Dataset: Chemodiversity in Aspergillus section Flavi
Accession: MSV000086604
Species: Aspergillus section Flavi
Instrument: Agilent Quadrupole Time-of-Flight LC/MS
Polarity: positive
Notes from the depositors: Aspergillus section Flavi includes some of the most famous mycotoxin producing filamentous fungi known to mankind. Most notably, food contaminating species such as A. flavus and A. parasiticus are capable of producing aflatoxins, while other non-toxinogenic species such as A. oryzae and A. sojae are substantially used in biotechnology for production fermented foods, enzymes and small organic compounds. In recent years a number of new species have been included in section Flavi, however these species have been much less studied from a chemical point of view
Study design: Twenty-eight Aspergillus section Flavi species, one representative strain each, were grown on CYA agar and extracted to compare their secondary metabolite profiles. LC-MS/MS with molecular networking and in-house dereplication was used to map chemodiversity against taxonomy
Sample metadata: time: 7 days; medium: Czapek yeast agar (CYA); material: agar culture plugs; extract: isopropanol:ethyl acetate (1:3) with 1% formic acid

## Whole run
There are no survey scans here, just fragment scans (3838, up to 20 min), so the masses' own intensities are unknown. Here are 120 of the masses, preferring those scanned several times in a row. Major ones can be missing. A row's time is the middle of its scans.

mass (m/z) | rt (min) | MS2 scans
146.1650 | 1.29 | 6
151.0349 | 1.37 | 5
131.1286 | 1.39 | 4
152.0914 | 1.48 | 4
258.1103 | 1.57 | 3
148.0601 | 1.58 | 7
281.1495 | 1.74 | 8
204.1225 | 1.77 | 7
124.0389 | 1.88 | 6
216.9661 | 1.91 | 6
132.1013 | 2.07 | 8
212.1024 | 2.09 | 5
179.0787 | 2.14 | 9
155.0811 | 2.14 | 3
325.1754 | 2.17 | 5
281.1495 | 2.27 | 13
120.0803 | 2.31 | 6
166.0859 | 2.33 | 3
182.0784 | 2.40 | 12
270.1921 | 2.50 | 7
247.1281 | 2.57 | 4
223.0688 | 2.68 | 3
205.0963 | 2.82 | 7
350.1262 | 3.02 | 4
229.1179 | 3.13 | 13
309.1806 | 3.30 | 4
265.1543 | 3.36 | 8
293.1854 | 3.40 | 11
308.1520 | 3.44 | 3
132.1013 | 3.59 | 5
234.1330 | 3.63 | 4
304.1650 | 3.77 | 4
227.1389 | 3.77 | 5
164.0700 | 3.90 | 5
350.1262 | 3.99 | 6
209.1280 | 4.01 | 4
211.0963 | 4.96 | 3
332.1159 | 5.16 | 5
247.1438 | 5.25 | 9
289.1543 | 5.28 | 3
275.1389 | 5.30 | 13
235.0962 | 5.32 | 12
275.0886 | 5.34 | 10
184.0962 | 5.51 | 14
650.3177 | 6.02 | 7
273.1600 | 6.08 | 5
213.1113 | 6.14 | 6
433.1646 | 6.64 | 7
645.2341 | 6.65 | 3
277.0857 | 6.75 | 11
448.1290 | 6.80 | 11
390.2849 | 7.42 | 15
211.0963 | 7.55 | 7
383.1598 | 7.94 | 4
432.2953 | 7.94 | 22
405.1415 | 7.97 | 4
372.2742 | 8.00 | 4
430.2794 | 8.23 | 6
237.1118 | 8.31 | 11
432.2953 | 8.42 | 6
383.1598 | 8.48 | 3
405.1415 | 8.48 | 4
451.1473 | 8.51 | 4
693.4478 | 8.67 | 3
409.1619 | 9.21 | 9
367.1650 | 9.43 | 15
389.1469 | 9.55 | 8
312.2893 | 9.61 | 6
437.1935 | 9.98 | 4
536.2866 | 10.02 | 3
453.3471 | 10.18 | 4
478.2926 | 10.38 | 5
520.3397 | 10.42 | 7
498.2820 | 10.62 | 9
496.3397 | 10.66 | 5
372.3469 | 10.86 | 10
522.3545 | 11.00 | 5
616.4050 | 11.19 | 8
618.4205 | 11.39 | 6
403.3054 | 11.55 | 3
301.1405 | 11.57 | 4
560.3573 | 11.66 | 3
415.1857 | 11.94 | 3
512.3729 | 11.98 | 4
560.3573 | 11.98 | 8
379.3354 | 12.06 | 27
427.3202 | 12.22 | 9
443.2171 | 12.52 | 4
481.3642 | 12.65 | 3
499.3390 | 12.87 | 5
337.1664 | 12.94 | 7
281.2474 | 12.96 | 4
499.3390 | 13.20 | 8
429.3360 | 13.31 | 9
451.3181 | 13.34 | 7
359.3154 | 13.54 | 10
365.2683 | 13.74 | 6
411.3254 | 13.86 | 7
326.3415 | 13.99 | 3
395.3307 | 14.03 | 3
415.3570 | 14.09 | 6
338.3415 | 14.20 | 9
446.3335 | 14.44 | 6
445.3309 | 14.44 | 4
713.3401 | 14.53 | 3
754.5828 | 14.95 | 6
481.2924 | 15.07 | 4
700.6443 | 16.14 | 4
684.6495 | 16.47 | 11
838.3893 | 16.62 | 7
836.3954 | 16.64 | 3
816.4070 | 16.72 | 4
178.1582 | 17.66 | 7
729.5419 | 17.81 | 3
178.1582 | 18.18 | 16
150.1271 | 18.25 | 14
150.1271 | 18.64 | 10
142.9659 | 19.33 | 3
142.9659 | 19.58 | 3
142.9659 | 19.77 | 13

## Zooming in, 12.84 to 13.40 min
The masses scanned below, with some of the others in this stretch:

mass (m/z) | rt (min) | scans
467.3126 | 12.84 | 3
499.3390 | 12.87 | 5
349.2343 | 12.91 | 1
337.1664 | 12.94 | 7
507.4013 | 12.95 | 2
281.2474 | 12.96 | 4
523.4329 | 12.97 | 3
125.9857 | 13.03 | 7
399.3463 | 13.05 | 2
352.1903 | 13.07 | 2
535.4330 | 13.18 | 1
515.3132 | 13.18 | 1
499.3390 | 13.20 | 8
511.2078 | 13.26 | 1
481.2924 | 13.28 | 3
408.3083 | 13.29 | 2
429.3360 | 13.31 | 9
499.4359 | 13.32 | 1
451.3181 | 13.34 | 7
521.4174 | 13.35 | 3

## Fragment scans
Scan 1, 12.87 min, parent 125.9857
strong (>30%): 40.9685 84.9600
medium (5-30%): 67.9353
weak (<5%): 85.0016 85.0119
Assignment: Likely inorganic or metal-containing ion.

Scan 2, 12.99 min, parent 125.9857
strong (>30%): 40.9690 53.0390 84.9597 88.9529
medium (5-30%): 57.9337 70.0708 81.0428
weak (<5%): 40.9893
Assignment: Likely inorganic or metal-containing ion. A better scan would help confirm this.

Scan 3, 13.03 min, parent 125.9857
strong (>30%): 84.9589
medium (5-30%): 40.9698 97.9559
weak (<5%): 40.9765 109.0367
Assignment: Likely inorganic or metal-containing ion.

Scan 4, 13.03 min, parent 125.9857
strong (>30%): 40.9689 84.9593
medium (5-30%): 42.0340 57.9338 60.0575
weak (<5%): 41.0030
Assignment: Likely inorganic or metal-containing ion. A better scan would help confirm this.

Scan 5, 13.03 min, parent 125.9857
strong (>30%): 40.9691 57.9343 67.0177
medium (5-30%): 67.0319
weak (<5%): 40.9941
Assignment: Likely inorganic or metal-containing ion.

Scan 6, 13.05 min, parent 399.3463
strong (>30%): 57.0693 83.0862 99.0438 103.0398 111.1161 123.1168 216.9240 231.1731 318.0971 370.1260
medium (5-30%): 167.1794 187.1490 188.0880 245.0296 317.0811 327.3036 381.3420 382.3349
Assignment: Ion formula probably C24H47O4+.

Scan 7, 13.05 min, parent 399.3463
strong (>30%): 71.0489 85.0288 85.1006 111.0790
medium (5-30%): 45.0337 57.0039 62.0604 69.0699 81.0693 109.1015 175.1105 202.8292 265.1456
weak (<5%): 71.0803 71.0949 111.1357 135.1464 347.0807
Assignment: Likely formula C24H46O4 ([M+H]+, ion C24H47O4+).
Annotated peaks: 45.0337 = C2H5O+; 69.0699 = C5H9+; 71.0489 = C4H7O+; 81.0693 = C6H9+; 85.0288 = C4H5O2+; 85.1006 = C6H13+; 109.1015 = C8H13+; 175.1105 = C12H15O+
Ranked candidates for C24H46O4 [M+H]+: Dilauroyl peroxide, CCCCCCCCCCCC(=O)OOC(=O)CCCCCCCCCCC (0.32); 2-(2-ethoxyethoxy)ethyl (Z)-octadec-9-enoate, CCCCCCCCC=CCCCCCCCC(=O)OCCOCCOCC (0.03); something else (0.65)

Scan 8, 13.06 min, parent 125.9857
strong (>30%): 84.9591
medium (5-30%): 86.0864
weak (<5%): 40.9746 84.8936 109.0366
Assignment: Likely inorganic or metal-containing ion.

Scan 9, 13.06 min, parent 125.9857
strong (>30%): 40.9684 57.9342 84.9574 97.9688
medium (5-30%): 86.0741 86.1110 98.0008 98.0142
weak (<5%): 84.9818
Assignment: Likely inorganic or metal-containing ion.

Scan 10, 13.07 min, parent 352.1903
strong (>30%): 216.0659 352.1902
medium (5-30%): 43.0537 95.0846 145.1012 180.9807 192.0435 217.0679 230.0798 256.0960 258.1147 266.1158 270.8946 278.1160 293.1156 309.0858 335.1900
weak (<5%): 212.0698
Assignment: Composition C22H26NO3+; not identified further.
Annotated peaks: 43.0537 = C3H7+; 95.0846 = C7H11+; 145.1012 = C11H13+; 212.0698 = C13H10NO2+; 216.0659 = C12H10NO3+; 230.0798 = C13H12NO3+; 256.0960 = C15H14NO3+ (C7H12 lost); 266.1158 = C17H16NO2+ (C5H10O lost); 278.1160 = C18H16NO2+ (C4H10O lost); 293.1156 = C19H17O3+ (C3H9N lost); 352.1902 = C22H26NO3+ precursor

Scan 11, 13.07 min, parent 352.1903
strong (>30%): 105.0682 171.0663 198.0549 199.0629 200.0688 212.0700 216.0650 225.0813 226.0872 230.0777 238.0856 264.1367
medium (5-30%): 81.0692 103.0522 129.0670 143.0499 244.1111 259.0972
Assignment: Ion formula probably C22H26NO3+.
Annotated peaks: 81.0692 = C6H9+; 198.0549 = C12H8NO2+; 199.0629 = C12H9NO2+•; 212.0700 = C13H10NO2+; 216.0650 = C12H10NO3+; 238.0856 = C15H12NO2+; 264.1367 = C18H18NO+ (C4H8O2 lost)

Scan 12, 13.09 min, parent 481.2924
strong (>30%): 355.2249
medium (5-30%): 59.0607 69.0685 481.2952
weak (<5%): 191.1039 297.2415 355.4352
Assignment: Ion formula probably C28H42NaO5+. Another ion of the same compound would help confirm this.

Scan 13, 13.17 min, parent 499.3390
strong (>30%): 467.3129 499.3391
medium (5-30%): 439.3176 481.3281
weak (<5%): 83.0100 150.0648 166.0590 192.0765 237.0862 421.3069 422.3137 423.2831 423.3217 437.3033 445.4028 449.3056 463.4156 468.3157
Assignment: Likely formula C29H48O5 ([M+Na]+, ion C29H48NaO5+).
Annotated peaks: 423.3217 = C27H44NaO2+ (C2H4O3 lost); 439.3176 = C27H44NaO3+ (C2H4O2 lost); 467.3129 = C28H44NaO4+ (CH4O lost); 481.3281 = C29H46NaO4+ (H2O lost); 499.3391 = C29H48NaO5+ precursor
Ranked candidates for C29H48O5 [M+Na]+: CCCC(C)C1OC1CC(C)C=CC=C(C)C1OC(=O)CC(O)CCC(C)(OC)CC=CC1C (0.30); COC1C=C2C3(O)CCC(C(C)C=CC(C)C(C)C)C3(C)CCC2(O)C2(C)CCC(O)CC12O (0.06); something else (0.64)

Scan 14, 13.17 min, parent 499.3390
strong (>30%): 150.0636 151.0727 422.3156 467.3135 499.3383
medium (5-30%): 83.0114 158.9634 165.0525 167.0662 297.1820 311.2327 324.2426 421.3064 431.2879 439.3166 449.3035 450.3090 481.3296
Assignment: Ion formula probably C31H47O5+. A better scan would help confirm this.

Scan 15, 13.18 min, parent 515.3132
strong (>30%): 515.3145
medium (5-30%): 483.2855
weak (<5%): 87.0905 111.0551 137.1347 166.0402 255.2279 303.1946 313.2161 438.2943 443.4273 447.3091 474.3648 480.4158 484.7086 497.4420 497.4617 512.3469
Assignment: Comes out with scan 13, and together they fit one molecule, C29H48O5, as [M+Na]+ there and [M+K]+ here. Without that clue: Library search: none. Formula: undetermined. Precursor loses CH4O to 483.2855. Low-mass fragments fit 111.0551 C5H7N2O+.

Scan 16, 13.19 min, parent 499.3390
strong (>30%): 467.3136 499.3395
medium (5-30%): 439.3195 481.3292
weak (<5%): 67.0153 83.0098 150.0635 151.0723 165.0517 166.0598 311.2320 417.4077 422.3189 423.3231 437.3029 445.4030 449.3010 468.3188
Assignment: Likely formula C29H48O5 ([M+Na]+, ion C29H48NaO5+).
Annotated peaks: 151.0723 = C7H12NaO2+; 165.0517 = C7H10NaO3+; 439.3195 = C29H43O3+; 467.3136 = C28H44NaO4+ (CH4O lost); 481.3292 = C29H46NaO4+ (H2O lost); 499.3395 = C29H48NaO5+ precursor
Ranked candidates for C29H48O5 [M+Na]+: CCCC(C)C1OC1CC(C)C=CC=C(C)C1OC(=O)CC(O)CCC(C)(OC)CC=CC1C (0.30); COC1C=C2C3(O)CCC(C(C)C=CC(C)C(C)C)C3(C)CCC2(O)C2(C)CCC(O)CC12O (0.06); something else (0.64)

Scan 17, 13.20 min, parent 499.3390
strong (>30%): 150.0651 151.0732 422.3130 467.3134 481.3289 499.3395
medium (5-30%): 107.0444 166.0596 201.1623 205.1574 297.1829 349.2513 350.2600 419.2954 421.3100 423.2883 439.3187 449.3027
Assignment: Ion formula probably C31H47O5+. A better scan would help confirm this.
Annotated peaks: 201.1623 = C15H21+; 205.1574 = C14H21O+; 297.1829 = C20H25O2+; 349.2513 = C25H33O+; 350.2600 = C25H34O+•; 421.3100 = C29H41O2+ (C2H6O3 lost); 423.2883 = C28H39O3+ (C3H8O2 lost); 439.3187 = C29H43O3+ (C2H4O2 lost); 449.3027 = C30H41O3+; 467.3134 = C30H43O4+ (CH4O lost); 481.3289 = C31H45O4+ (H2O lost); 499.3395 = C31H47O5+ precursor

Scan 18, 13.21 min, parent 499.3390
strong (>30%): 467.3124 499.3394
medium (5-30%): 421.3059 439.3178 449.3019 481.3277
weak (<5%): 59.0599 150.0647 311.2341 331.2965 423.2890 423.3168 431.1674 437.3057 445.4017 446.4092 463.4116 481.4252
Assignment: Likely formula C29H48O5 ([M+Na]+, ion C29H48NaO5+).
Annotated peaks: 311.2341 = C20H32NaO+; 421.3059 = C27H42NaO2+ (C2H6O3 lost); 439.3178 = C27H44NaO3+ (C2H4O2 lost); 467.3124 = C28H44NaO4+ (CH4O lost); 481.3277 = C29H46NaO4+ (H2O lost); 499.3394 = C29H48NaO5+ precursor
Ranked candidates for C29H48O5 [M+Na]+: CCCC(C)C1OC1CC(C)C=CC=C(C)C1OC(=O)CC(O)CCC(C)(OC)CC=CC1C (0.30); COC1C=C2C3(O)CCC(C(C)C=CC(C)C(C)C)C3(C)CCC2(O)C2(C)CCC(O)CC12O (0.06); something else (0.64)

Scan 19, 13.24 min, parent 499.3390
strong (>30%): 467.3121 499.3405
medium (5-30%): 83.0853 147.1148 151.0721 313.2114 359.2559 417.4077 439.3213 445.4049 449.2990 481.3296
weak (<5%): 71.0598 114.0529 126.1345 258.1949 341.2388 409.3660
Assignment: Ion formula probably C31H47O5+. A better scan would help confirm this.
Annotated peaks: 83.0853 = C6H11+; 359.2559 = C23H35O3+; 439.3213 = C29H43O3+ (C2H4O2 lost); 467.3121 = C30H43O4+ (CH4O lost); 481.3296 = C31H45O4+ (H2O lost); 499.3405 = C31H47O5+ precursor

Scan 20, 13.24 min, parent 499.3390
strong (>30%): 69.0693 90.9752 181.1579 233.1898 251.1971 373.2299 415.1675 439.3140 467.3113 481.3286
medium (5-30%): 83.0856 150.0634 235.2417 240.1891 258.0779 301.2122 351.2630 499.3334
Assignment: Ion formula probably C31H47O5+. A better scan would help confirm this.

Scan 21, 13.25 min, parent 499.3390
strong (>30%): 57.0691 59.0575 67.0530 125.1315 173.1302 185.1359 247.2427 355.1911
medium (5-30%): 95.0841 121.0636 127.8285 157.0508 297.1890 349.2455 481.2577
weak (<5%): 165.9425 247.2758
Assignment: Ion formula probably C29H48NaO5+. A better scan would help confirm this.

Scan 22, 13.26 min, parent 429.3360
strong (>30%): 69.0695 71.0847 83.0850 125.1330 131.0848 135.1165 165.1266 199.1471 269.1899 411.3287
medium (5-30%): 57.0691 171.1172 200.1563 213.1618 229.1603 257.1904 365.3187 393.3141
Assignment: Likely formula C28H44O3 ([M+H]+, ion C28H45O3+).
Annotated peaks: 57.0691 = C4H9+; 69.0695 = C5H9+; 71.0847 = C5H11+; 83.0850 = C6H11+; 125.1330 = C9H17+; 131.0848 = C10H11+; 135.1165 = C10H15+; 165.1266 = C11H17O+; 171.1172 = C13H15+; 199.1471 = C15H19+; 200.1563 = C15H20+•; 257.1904 = C18H25O+; 269.1899 = C19H25O+; 365.3187 = C27H41+ (CH2O2 + H2O lost); 393.3141 = C28H41O+ (2 H2O lost)

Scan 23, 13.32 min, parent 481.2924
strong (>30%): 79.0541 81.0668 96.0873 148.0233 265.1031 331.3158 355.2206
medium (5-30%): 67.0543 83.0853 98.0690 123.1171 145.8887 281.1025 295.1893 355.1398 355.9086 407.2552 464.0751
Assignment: Ion formula probably C28H42NaO5+. A better scan would help confirm this. Much of the strong signal is not assigned to this ion.

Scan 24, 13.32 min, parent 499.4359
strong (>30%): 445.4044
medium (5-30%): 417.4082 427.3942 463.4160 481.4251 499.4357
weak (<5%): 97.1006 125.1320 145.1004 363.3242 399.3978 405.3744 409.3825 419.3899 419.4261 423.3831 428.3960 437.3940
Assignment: Ion formula probably C30H59O5+.
Annotated peaks: 409.3825 = C30H49+; 417.4082 = C29H53O+; 423.3831 = C27H51O3+ (C3H8O2 lost); 427.3942 = C30H51O+; 445.4044 = C30H53O2+ (3 H2O lost); 481.4251 = C30H57O4+ (H2O lost); 499.4357 = C30H59O5+ precursor

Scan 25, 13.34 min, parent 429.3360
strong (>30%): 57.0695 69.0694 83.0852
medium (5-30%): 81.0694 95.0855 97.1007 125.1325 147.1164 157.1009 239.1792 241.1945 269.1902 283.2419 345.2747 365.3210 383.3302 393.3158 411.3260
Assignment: Composition C28H45O3+; not identified further.
Annotated peaks: 57.0695 = C4H9+; 69.0694 = C5H9+; 81.0694 = C6H9+; 83.0852 = C6H11+; 95.0855 = C7H11+; 97.1007 = C7H13+; 125.1325 = C9H17+; 147.1164 = C11H15+; 157.1009 = C12H13+; 239.1792 = C18H23+; 241.1945 = C18H25+; 269.1902 = C19H25O+; 283.2419 = C21H31+; 365.3210 = C27H41+ (CH2O2 + H2O lost); 383.3302 = C27H43O+ (CH2O2 lost); 393.3158 = C28H41O+ (2 H2O lost); 411.3260 = C28H43O2+ (H2O lost)

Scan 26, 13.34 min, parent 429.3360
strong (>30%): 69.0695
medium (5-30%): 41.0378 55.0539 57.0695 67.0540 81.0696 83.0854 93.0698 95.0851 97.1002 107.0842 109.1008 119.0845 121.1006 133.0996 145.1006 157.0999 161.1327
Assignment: Level 3: C28H44O3 | [M+H]+ | Ergosterol peroxide or isomer | CC(C)C(C)C=CC(C)C1CCC2C1(C)CCC1C23C=CC2(CC(O)CCC12C)OO3.
Annotated peaks: 55.0539 = C4H7+; 57.0695 = C4H9+; 67.0540 = C5H7+; 69.0695 = C5H9+; 81.0696 = C6H9+; 83.0854 = C6H11+; 93.0698 = C7H9+; 95.0851 = C7H11+; 97.1002 = C7H13+; 109.1008 = C8H13+; 119.0845 = C9H11+; 121.1006 = C9H13+; 145.1006 = C11H13+; 157.0999 = C12H13+; 161.1327 = C12H17+

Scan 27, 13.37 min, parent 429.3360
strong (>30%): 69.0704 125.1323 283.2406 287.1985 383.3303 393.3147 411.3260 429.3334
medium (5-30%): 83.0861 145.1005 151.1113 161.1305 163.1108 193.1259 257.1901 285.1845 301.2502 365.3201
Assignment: Composition C28H45O3+; not identified further.
Annotated peaks: 69.0704 = C5H9+; 83.0861 = C6H11+; 125.1323 = C9H17+; 145.1005 = C11H13+; 151.1113 = C10H15O+; 163.1108 = C11H15O+; 257.1901 = C18H25O+; 283.2406 = C21H31+; 285.1845 = C19H25O2+; 287.1985 = C19H27O2+; 301.2502 = C21H33O+; 365.3201 = C27H41+ (CH2O2 + H2O lost); 383.3303 = C27H43O+ (CH2O2 lost); 393.3147 = C28H41O+ (2 H2O lost); 411.3260 = C28H43O2+ (H2O lost); 429.3334 = C28H45O3+ precursor

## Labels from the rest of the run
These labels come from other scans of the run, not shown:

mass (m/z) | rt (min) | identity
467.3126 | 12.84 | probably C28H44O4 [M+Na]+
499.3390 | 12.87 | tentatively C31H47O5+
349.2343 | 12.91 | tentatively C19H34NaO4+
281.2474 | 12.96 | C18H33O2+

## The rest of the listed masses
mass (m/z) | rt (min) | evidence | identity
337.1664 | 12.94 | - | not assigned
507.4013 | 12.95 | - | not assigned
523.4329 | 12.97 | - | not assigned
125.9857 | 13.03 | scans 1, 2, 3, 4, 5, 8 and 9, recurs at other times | probably an inorganic or metal-containing ion (perhaps background, or a peak's tail)
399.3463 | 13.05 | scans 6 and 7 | probably C24H46O4 [M+H]+
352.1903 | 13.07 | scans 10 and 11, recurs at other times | C22H26NO3+ (perhaps background, or a peak's tail)
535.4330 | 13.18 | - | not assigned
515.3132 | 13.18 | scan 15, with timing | probably [M+K]+ of the molecule that gives 499.3390 (C29H48O5)
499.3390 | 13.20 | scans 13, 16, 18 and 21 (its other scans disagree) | probably C29H48O5 [M+Na]+
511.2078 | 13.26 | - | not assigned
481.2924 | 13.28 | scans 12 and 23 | tentatively C28H42NaO5+
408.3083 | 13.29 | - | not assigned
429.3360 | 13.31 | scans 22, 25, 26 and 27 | tentatively Ergosterol peroxide or an isomer, C28H44O3 [M+H]+
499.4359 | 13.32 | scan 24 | tentatively C30H59O5+
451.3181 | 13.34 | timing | probably [M+Na]+ of the molecule that gives 429.3360 (tentatively Ergosterol peroxide or an isomer)
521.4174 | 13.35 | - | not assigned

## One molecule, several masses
- At 13.20 min, 2 masses probably come from one molecule, C29H48O5: 499.3390 [M+Na]+ and 515.3132 [M+K]+.
- At 13.31 min, 2 masses probably come from one molecule, tentatively Ergosterol peroxide or an isomer (C28H44O3): 429.3360 [M+H]+ and 451.3181 [M+Na]+.